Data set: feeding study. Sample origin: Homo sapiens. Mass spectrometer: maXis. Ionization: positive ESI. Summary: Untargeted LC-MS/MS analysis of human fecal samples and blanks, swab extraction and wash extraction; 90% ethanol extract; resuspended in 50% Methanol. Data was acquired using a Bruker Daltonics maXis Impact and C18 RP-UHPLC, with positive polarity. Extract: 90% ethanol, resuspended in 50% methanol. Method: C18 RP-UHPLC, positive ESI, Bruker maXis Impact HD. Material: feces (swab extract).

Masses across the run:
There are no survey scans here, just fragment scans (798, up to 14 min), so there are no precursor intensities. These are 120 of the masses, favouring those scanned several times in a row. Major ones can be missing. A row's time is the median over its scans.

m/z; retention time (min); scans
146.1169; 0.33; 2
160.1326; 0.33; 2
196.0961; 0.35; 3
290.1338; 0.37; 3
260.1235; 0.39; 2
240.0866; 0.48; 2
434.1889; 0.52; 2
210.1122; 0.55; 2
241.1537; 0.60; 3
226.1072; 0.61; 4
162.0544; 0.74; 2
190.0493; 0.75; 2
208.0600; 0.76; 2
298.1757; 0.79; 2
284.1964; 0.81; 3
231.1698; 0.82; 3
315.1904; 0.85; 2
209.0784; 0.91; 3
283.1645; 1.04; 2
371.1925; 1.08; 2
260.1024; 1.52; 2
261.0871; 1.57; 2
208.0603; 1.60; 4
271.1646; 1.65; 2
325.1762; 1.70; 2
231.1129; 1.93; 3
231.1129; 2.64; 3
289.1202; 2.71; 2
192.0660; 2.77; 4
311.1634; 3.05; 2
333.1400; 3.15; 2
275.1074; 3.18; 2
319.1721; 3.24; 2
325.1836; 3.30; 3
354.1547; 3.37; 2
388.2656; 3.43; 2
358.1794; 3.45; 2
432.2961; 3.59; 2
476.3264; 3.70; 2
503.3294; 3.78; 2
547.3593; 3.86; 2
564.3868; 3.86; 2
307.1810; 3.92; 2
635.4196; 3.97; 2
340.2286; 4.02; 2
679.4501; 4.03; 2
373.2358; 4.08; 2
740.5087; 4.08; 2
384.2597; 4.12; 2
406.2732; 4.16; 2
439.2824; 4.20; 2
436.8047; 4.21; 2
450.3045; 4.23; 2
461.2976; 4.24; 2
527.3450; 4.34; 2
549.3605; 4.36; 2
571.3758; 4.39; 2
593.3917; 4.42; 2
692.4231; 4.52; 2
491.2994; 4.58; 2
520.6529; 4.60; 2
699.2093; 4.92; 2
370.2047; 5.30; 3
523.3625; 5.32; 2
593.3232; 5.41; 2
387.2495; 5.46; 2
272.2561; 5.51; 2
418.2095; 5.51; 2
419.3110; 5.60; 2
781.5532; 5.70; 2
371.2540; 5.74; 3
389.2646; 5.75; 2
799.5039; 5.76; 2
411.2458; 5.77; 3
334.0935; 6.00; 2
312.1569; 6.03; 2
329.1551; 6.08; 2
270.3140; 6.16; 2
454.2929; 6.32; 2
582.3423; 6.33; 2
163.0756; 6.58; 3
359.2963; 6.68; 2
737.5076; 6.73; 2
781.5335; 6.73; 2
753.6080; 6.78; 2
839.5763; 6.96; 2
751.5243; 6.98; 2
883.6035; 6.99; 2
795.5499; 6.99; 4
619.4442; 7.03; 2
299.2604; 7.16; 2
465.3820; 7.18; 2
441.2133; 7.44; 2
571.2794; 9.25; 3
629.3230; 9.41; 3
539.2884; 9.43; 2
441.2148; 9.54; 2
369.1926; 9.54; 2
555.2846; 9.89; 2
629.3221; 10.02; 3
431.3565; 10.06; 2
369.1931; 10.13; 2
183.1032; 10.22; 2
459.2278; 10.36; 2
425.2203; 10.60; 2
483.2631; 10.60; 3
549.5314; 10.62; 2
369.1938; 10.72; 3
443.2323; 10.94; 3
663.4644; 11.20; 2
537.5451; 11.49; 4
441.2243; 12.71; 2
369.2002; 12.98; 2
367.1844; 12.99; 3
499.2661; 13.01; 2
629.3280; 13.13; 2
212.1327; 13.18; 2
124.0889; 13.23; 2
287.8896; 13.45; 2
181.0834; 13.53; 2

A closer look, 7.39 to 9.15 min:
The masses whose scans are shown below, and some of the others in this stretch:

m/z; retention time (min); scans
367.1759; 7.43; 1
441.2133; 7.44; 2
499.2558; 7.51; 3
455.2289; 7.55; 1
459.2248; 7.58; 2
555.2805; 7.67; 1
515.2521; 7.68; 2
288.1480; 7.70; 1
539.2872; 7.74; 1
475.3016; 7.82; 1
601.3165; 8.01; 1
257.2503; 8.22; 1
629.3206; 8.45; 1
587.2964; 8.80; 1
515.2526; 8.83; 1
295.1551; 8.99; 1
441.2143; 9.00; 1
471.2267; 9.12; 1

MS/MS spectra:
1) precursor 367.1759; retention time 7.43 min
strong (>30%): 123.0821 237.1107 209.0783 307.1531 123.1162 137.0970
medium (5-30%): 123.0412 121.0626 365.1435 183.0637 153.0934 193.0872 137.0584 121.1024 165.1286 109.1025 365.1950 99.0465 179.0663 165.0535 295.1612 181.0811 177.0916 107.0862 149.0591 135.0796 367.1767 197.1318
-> Best ion formula, uncertain: C19H27O7+. A better scan would help confirm this. Confidence 0.83.
Fragment ions: 107.0862: C8H11+; 109.1025: C8H13+; 121.1024: C9H13+; 123.1162: C9H15+; 135.0796: C9H11O+; 137.0584: C8H9O2+; 137.0970: C9H13O+; 149.0591: C9H9O2+; 165.0535: C9H9O3+; 165.1286: C11H17O+; 177.0916: C11H13O2+ loss of C8H14O5; 183.0637: C9H11O4+ loss of C10H16O3; 193.0872: C11H13O3+ loss of C8H14O4; 197.1318: C15H17+ loss of C4H10O7; 237.1107: C13H17O4+ loss of C6H10O3; 307.1531: C17H23O5+ loss of C2H4O2; 367.1767: C19H27O7+ (precursor)

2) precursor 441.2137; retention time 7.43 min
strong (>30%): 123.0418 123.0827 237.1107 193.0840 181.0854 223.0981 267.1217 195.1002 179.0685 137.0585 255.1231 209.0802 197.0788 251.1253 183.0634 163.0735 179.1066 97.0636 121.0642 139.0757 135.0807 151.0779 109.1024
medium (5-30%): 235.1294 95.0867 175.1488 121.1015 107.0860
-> Small ions: 121.1015 C9H13+, 109.1024 C8H13+, 107.0860 C8H11+, 95.0867 C7H11+. No formula scored well. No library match.

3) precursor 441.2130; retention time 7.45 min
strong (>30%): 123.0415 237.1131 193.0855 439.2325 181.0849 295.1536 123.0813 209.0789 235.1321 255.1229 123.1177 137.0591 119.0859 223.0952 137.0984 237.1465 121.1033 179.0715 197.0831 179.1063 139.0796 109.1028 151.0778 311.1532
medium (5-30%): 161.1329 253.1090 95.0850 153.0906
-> Neutral losses: C6H10O4 to 295.1536. Small ions: 161.1329 C12H17+, 123.1177 C9H15+, 119.0859 C9H11+, 109.1028 C8H13+. No formula scored well. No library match.

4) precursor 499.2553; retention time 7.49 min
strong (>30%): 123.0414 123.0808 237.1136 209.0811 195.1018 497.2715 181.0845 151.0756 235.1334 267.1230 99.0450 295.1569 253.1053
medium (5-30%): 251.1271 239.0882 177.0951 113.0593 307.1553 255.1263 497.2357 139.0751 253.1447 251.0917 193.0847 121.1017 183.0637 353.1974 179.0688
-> Neutral losses: C6H10O4 to 353.1974. Small ions: 121.1017 C9H13+. No formula scored well. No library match.

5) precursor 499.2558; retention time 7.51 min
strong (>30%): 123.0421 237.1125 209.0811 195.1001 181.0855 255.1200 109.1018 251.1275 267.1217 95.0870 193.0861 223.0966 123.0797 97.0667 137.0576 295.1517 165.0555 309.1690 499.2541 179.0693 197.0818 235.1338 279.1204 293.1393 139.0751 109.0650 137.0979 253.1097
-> Small ions: 109.1018 C8H13+, 95.0870 C7H11+. No formula scored well. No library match.

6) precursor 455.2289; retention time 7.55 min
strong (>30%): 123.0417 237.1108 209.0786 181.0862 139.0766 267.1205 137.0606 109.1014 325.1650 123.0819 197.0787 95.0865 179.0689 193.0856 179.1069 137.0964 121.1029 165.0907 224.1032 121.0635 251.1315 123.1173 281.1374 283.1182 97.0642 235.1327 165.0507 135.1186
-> Ion C21H36NaO9+, likely [M+Na]+ of C21H36O9; structure open. A better scan would help confirm this. Confidence 0.83.
Fragment ions: 95.0865: C7H11+; 97.0642: C6H9O+; 109.1014: C8H13+; 121.1029: C9H13+; 123.0417: C5H8NaO2+; 123.1173: C9H15+; 135.1186: C10H15+; 137.0606: C8H9O2+; 137.0964: C9H13O+; 139.0766: C8H11O2+; 165.0507: C7H10NaO3+; 165.0907: C10H13O2+; 179.1069: C11H15O2+; 181.0862: C10H13O3+; 197.0787: C8H14NaO4+

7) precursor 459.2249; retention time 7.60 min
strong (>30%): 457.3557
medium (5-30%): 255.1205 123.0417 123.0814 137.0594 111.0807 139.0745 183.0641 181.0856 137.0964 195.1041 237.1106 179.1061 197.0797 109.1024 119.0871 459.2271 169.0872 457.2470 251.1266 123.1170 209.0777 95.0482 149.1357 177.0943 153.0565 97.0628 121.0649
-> Small ions: 109.1024 C8H13+. No formula scored well. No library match.

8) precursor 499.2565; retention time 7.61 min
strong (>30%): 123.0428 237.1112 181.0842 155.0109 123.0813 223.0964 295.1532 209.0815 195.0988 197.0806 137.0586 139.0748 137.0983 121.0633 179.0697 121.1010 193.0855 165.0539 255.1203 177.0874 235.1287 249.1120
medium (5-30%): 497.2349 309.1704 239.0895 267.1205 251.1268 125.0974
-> Small ions: 125.0974 C8H13O+. No formula scored well. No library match.

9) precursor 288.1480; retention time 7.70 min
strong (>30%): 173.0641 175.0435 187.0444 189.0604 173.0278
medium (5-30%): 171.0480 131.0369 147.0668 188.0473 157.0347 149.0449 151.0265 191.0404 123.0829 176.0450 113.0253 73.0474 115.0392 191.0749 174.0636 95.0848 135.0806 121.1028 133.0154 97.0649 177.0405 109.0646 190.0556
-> Small ions: 121.1028 C9H13+. No formula scored well. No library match.

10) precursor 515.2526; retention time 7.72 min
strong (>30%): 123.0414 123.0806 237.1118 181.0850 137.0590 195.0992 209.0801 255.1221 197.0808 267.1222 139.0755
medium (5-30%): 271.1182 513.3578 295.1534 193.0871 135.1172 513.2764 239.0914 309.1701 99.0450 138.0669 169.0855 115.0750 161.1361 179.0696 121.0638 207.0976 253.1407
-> Small ions: 135.1172 C10H15+. No formula scored well. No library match.

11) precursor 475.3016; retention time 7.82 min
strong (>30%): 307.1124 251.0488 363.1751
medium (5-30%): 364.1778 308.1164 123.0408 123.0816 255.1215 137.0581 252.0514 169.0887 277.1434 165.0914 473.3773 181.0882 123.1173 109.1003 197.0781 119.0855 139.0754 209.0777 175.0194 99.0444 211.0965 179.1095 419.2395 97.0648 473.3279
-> Best ion formula, uncertain: C28H44O4P+. A better scan would help confirm this.

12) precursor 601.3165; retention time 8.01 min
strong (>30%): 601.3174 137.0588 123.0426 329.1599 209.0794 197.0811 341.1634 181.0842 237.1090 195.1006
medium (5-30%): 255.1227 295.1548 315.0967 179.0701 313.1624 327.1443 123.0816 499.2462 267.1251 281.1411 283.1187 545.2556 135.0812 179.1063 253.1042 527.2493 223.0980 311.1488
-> Neutral losses: C4H8 to 545.2556. No formula scored well. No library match.

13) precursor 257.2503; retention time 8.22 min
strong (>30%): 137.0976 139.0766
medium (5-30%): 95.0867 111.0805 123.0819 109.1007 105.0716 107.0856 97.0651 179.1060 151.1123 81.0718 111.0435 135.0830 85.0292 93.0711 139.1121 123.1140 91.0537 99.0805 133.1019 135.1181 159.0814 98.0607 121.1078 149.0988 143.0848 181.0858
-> Ion C16H33O2+, likely [M+H]+ of C16H32O2; structure open.

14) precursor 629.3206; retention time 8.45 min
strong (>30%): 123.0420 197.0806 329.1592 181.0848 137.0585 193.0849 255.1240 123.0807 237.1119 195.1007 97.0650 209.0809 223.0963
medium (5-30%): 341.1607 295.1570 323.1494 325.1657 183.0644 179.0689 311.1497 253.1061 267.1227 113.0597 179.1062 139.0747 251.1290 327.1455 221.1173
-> No formula scored well. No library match.

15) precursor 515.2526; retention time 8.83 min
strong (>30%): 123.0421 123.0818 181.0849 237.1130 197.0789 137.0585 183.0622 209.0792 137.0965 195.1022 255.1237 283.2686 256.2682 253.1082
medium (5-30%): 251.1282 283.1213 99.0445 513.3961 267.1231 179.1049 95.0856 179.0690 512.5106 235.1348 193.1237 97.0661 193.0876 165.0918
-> Small ions: 97.0661 C6H9O+. No formula scored well. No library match.

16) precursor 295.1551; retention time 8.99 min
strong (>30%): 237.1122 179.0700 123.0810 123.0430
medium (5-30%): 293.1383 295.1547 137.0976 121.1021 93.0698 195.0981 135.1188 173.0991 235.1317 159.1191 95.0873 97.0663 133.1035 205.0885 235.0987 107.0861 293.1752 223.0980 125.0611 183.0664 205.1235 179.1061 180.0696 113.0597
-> Neutral losses: C6H10O5 to 133.1035. Small ions: 137.0976 C9H13O+, 125.0611 C7H9O2+, 121.1021 C9H13+, 107.0861 C8H11+, 97.0663 C6H9O+. No formula scored well. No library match.

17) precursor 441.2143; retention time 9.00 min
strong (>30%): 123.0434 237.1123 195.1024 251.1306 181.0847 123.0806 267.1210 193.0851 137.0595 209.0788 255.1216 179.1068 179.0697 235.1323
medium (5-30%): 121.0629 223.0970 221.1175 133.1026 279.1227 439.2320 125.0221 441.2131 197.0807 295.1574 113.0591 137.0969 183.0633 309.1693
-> Neutral losses: C5H8O4 to 309.1693, C6H10O4 to 295.1574. Ranked ion formulas (unconfirmed): C23H29N4O5+, score 0.10. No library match.

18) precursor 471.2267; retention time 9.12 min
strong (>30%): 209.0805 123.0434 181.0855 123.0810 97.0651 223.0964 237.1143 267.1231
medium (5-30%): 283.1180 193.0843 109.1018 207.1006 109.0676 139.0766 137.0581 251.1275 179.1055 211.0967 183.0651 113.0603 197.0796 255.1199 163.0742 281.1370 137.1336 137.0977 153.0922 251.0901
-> Small ions: 137.1336 C10H17+, 137.0977 C9H13O+, 109.1018 C8H13+. Ranked ion formulas (unconfirmed): C23H35O10+, score 0.15. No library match.

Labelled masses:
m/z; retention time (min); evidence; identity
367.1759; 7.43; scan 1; tentatively C19H27O7+
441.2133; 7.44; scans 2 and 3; unassigned
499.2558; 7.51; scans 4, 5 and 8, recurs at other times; unassigned (perhaps background, or a peak's tail)
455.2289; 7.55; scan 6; probably C21H36O9 [M+Na]+
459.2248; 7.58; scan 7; unassigned
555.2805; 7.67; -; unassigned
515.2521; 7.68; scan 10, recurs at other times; unassigned (perhaps background, or a peak's tail)
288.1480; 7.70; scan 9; unassigned
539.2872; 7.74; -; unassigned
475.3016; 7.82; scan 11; tentatively C28H44O4P+
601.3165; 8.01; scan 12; unassigned
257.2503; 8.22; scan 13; probably C16H32O2 [M+H]+
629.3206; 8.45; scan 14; unassigned
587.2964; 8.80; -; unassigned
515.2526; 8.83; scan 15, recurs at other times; unassigned (perhaps background, or a peak's tail)
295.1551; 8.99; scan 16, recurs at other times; unassigned (perhaps background, or a peak's tail)
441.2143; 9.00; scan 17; unassigned
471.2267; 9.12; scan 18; unassigned